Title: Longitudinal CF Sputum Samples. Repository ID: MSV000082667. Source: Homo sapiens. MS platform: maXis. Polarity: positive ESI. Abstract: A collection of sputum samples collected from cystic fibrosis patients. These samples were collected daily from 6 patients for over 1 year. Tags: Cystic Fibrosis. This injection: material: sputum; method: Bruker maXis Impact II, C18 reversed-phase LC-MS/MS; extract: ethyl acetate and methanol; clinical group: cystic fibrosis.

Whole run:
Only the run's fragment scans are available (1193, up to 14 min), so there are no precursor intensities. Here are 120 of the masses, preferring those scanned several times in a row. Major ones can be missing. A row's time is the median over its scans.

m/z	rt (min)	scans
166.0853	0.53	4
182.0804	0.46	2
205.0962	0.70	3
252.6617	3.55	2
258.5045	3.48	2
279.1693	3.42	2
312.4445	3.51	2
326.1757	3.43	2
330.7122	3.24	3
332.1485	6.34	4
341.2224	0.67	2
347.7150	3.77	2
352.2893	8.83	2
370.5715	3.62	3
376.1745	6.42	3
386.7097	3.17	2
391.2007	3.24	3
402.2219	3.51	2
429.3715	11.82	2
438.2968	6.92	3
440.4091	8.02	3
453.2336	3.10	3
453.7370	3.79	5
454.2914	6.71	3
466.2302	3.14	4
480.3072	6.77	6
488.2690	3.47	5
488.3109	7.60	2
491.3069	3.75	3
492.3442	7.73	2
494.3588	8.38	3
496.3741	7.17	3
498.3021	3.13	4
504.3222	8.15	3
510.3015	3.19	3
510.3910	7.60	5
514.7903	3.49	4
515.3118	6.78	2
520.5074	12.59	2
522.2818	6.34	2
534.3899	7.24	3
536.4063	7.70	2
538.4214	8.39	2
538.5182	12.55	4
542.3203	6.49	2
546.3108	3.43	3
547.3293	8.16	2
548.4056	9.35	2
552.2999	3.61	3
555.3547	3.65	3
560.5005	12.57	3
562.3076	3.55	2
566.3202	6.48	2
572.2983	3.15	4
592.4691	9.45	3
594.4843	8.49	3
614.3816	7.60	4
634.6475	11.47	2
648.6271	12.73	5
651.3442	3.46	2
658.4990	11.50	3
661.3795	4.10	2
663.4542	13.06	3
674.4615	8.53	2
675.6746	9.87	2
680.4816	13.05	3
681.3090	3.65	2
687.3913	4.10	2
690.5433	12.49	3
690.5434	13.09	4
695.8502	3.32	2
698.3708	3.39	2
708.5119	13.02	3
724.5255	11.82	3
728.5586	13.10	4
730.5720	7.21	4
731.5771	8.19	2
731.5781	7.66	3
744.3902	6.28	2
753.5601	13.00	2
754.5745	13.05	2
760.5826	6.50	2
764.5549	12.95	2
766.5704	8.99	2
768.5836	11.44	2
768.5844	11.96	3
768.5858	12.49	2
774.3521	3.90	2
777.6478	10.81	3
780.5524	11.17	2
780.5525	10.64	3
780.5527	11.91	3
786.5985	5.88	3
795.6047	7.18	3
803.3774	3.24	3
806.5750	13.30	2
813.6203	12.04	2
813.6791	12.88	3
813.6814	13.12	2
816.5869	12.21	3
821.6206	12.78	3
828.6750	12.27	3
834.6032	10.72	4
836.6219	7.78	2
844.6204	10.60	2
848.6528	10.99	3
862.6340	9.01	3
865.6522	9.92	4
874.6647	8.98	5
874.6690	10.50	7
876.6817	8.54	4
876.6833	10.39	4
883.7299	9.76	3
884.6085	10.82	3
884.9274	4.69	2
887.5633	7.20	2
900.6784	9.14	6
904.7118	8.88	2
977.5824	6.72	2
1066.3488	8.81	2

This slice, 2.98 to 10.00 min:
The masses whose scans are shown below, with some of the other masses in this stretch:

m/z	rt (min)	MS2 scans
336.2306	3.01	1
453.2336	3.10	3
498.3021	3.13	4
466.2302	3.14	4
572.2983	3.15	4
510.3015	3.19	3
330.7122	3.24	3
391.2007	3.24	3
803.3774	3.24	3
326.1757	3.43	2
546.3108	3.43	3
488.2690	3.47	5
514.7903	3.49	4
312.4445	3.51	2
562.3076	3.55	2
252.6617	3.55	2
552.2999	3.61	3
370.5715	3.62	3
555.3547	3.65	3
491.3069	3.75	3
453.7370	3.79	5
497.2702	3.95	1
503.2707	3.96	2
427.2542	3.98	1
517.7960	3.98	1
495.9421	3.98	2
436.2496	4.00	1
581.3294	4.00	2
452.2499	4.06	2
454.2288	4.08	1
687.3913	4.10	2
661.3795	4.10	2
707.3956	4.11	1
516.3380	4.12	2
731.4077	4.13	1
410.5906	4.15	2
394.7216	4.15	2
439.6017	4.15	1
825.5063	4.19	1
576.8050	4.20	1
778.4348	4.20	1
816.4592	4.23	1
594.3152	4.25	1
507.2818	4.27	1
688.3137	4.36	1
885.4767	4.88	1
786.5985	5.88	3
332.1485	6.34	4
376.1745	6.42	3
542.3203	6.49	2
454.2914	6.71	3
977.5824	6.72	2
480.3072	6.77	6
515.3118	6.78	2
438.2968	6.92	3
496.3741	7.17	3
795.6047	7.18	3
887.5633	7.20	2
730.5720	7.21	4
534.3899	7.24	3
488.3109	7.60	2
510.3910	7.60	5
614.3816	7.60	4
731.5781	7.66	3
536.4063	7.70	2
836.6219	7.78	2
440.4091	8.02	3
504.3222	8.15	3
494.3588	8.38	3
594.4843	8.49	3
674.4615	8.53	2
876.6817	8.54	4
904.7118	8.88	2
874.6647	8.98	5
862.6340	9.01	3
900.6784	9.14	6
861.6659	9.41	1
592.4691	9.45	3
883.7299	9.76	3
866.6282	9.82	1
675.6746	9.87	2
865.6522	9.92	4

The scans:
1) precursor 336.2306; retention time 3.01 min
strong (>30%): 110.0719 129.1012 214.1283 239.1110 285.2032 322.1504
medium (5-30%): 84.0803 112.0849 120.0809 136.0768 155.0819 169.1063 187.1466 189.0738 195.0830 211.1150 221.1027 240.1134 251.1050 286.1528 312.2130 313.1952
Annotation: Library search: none. No formula scored well. Small ions: 120.0809 C8H10N+, 84.0803 C5H10N+.

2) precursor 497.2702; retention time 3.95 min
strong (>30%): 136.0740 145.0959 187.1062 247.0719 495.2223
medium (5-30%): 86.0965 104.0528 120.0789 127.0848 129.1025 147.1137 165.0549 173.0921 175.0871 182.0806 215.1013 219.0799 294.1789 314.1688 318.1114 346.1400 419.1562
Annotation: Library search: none. No formula scored well. Small ions: 145.0959 C6H13N2O2+, 129.1025 C6H13N2O+, 86.0965 C5H12N+.

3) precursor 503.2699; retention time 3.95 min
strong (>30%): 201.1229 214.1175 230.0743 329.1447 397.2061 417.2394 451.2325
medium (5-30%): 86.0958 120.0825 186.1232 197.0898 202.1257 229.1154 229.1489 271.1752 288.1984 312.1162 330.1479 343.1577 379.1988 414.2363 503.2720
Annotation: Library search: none. No formula scored well. Small ions: 86.0958 C5H12N+.

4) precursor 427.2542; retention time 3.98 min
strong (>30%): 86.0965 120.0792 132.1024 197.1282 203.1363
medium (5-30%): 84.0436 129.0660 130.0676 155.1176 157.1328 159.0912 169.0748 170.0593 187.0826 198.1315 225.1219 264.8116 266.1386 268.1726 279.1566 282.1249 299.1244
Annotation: C20H35N4O6+; most likely C20H34N4O6 as [M+H]+. No structure assigned. Likely class: Polypeptides. A better scan would help confirm this.

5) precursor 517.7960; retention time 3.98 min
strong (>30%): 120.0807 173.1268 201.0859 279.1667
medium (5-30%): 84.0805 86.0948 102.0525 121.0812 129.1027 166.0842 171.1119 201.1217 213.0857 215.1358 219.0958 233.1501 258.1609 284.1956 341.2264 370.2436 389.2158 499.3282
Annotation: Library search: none. No formula scored well. Small ions: 120.0807 C8H10N+, 84.0805 C5H10N+.

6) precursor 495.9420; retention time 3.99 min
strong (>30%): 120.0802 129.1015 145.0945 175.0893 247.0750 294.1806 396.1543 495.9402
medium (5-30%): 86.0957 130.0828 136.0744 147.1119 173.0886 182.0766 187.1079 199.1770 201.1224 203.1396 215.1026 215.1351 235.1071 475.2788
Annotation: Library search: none. No formula scored well. Small ions: 147.1119 C6H15N2O2+, 120.0802 C8H10N+, 86.0957 C5H12N+.

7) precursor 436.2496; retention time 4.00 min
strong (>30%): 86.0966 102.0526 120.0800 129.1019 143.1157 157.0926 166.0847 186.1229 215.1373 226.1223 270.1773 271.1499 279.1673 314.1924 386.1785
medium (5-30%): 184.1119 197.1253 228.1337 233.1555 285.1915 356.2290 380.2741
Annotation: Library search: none. No formula scored well. Small ions: 129.1019 C6H13N2O+, 120.0800 C8H10N+, 86.0966 C5H12N+.

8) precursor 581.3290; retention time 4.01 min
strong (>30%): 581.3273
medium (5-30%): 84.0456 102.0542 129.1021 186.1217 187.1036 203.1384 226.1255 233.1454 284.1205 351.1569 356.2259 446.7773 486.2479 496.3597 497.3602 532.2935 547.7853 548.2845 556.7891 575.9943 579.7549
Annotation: Tentative composition C25H46N6NaO8+. This ion alone may not settle the call.

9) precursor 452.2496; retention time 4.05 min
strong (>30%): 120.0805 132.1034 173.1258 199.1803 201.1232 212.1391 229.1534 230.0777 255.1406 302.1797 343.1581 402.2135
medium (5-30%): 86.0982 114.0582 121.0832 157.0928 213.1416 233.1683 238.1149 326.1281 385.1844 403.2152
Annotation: Tentative composition C20H38NO10+. The call may need more than this one scan. Much of the strong signal is not assigned to this ion.

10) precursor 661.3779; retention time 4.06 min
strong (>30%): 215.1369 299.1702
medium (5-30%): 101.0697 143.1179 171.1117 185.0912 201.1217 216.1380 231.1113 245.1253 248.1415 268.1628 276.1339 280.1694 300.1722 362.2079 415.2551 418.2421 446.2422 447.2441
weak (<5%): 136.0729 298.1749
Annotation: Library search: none. No formula scored well. Small ions: 143.1179 C7H15N2O+, 101.0697 C4H9N2O+.

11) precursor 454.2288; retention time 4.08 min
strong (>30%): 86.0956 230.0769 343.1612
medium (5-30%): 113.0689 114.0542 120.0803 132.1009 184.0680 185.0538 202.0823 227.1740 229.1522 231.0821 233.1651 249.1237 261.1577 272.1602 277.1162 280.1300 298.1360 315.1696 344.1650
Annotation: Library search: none. No formula scored well. Small ions: 120.0803 C8H10N+, 114.0542 C5H8NO2+, 86.0956 C5H12N+.

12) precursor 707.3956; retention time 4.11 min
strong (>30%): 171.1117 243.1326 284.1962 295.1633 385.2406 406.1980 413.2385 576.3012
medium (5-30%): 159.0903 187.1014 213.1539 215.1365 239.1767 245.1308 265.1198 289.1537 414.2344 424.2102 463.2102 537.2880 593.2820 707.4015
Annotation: Tentatively CC(C)CC(N)C(=O)NC(C(=O)NC(CCC(=O)O)C(=O)NC(C)C(=O)NC(CC(C)C)C(=O)NC(Cc1ccc(O)cc1)C(=O)O)C(C)C or a related isomer (C34H54N6O10, [M+H]+).

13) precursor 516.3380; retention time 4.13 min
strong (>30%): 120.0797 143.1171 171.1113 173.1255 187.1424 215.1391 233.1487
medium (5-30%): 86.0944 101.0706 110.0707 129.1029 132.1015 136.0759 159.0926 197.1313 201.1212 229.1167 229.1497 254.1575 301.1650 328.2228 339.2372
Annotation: Tentative composition C24H46N5O7+. A better scan would help confirm this.

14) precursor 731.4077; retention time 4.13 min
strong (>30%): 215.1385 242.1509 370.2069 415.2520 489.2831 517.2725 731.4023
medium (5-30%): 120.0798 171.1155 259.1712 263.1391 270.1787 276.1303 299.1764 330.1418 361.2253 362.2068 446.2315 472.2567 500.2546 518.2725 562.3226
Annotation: C35H55N8O9+; most likely C35H54N8O9 as [M+H]+. No structure assigned. A better scan would help confirm this.

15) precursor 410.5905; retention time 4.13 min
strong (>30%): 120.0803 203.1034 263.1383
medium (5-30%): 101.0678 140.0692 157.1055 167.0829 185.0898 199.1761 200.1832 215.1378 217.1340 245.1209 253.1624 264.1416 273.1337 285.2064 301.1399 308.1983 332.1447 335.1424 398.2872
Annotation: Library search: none. No formula scored well. Small ions: 120.0803 C8H10N+.

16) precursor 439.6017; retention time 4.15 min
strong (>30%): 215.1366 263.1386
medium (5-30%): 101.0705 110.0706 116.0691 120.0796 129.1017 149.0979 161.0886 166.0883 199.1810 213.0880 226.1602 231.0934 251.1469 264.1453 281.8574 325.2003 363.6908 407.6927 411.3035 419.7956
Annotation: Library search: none. No formula scored well. Small ions: 120.0796 C8H10N+, 116.0691 C5H10NO2+, 101.0705 C4H9N2O+.

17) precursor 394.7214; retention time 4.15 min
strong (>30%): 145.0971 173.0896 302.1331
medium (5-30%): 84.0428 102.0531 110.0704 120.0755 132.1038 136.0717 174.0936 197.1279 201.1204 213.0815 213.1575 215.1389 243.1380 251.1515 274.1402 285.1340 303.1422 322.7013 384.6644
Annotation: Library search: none. No formula scored well. Small ions: 110.0704 C5H8N3+.

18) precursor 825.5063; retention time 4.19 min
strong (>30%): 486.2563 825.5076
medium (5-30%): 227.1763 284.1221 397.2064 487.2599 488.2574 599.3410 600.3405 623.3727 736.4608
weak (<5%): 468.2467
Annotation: Tentative composition C39H69N8O11+.

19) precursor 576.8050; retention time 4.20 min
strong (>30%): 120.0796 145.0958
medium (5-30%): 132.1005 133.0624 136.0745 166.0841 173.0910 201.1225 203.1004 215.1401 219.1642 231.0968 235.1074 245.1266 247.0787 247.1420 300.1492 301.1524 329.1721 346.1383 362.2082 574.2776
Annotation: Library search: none. No formula scored well. Small ions: 173.0910 C7H13N2O3+, 145.0958 C6H13N2O2+, 120.0796 C8H10N+.

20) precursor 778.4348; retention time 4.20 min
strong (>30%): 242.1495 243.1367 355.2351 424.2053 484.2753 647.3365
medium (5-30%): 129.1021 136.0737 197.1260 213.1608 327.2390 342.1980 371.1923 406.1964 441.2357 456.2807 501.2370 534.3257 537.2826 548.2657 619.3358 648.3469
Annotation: C37H60N7O11+; most likely C37H59N7O11 as [M+H]+. No structure assigned.

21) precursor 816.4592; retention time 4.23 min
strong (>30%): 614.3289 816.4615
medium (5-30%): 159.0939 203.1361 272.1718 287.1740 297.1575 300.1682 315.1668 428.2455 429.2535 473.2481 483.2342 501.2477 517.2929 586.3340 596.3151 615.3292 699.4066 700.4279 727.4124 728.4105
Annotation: Tentative composition C39H62N9O10+.

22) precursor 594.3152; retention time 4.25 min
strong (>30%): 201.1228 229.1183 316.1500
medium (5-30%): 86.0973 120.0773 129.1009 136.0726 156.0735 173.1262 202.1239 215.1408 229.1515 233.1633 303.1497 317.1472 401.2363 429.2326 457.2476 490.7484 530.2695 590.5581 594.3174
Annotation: Tentative composition C33H44N3O7+.

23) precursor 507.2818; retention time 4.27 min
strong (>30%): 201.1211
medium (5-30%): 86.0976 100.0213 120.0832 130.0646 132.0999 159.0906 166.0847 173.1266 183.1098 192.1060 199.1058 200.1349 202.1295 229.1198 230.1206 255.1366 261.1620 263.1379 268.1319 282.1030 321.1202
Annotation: Tentative composition C25H39N4O7+. A better scan would help confirm this.

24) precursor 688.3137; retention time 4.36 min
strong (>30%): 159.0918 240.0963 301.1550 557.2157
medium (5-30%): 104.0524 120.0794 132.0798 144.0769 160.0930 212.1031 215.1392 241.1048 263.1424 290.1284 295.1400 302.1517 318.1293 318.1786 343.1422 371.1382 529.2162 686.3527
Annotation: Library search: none. No formula scored well. Small ions: 132.0798 C9H10N+, 120.0794 C8H10N+.

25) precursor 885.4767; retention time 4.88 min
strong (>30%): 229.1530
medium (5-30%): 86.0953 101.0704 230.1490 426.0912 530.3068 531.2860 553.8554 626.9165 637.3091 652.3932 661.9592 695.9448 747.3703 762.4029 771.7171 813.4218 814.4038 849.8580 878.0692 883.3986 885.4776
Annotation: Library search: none. No formula scored well. Small ions: 101.0704 C4H9N2O+, 86.0953 C5H12N+.

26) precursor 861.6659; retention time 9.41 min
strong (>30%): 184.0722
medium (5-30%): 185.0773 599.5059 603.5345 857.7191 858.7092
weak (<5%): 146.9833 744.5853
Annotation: Tentative composition C47H94N2O9P+.

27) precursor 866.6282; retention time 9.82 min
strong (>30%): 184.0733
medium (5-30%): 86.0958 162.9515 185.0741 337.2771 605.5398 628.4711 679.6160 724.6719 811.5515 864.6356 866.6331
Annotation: Tentative composition C49H89NO9P+.

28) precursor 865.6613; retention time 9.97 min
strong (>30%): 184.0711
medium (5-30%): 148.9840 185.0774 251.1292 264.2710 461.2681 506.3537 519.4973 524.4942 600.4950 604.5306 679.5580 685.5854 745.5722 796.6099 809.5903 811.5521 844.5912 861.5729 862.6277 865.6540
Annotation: C46H94N2O10P+; most likely C46H90NO10P as [M+NH4]+. No structure assigned.

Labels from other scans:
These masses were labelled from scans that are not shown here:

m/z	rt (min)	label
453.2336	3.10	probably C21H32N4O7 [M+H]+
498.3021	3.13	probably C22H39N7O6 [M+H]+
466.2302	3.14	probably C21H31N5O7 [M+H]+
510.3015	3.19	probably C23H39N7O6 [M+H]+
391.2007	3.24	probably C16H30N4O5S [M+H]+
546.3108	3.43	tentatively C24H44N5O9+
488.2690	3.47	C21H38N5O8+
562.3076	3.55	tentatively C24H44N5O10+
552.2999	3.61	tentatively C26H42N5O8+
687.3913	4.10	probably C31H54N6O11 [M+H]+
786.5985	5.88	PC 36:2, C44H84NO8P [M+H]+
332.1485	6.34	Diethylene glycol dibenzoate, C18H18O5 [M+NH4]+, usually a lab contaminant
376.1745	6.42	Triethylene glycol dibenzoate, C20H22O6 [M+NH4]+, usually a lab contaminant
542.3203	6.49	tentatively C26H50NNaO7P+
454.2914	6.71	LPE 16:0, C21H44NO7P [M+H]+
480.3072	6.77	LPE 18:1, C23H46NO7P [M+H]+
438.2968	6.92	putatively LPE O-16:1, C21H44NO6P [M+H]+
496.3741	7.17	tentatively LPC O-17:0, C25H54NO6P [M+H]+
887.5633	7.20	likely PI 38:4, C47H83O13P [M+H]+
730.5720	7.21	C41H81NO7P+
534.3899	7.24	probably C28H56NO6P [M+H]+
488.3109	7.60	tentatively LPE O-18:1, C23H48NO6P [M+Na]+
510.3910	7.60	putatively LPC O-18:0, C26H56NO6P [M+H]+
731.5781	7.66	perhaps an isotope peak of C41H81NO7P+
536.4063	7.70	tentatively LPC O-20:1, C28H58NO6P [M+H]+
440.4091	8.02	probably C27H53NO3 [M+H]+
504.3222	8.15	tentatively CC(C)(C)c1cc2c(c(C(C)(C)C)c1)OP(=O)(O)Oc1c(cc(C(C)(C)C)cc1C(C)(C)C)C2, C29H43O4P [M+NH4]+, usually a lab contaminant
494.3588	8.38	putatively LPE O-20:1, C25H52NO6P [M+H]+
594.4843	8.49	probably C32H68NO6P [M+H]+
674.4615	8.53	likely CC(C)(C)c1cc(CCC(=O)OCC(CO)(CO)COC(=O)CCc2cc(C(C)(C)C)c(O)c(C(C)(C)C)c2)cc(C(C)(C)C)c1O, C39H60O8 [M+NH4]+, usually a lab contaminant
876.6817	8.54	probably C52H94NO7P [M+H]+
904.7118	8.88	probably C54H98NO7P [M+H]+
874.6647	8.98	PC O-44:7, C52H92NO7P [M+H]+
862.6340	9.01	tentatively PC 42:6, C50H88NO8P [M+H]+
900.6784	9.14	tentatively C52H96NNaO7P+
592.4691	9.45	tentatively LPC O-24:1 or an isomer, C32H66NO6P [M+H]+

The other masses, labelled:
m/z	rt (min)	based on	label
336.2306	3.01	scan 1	unknown
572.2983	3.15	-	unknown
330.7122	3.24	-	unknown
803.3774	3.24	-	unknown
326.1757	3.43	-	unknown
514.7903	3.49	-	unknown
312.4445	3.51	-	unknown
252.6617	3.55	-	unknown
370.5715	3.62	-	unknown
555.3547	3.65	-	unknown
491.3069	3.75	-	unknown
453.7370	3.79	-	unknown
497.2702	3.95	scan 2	unknown
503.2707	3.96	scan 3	unknown
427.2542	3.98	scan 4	probably C20H34N4O6 [M+H]+
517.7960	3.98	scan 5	unknown
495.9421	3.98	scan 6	unknown
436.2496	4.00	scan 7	unknown
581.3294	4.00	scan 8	tentatively C25H46N6NaO8+
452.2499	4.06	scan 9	tentatively C20H38NO10+ (the spectrum may be mixed)
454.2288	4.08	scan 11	unknown
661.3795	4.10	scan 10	unknown
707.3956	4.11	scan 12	tentatively CC(C)CC(N)C(=O)NC(C(=O)NC(CCC(=O)O)C(=O)NC(C)C(=O)NC(CC(C)C)C(=O)NC(Cc1ccc(O)cc1)C(=O)O)C(C)C or an isomer, C34H54N6O10 [M+H]+
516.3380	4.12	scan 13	tentatively C24H46N5O7+
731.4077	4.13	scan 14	probably C35H54N8O9 [M+H]+
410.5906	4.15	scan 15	unknown
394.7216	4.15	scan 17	unknown
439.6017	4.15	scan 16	unknown
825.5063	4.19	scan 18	tentatively C39H69N8O11+
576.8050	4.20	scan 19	unknown
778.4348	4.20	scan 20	probably C37H59N7O11 [M+H]+
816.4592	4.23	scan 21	tentatively C39H62N9O10+
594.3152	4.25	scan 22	tentatively C33H44N3O7+
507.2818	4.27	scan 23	tentatively C25H39N4O7+
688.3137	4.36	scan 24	unknown
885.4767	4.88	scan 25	unknown
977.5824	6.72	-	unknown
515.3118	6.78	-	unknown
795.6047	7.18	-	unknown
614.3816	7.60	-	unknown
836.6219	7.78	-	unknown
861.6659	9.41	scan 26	tentatively C47H94N2O9P+
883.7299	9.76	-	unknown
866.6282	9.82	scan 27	tentatively C49H89NO9P+
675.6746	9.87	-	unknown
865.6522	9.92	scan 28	probably C46H90NO10P [M+NH4]+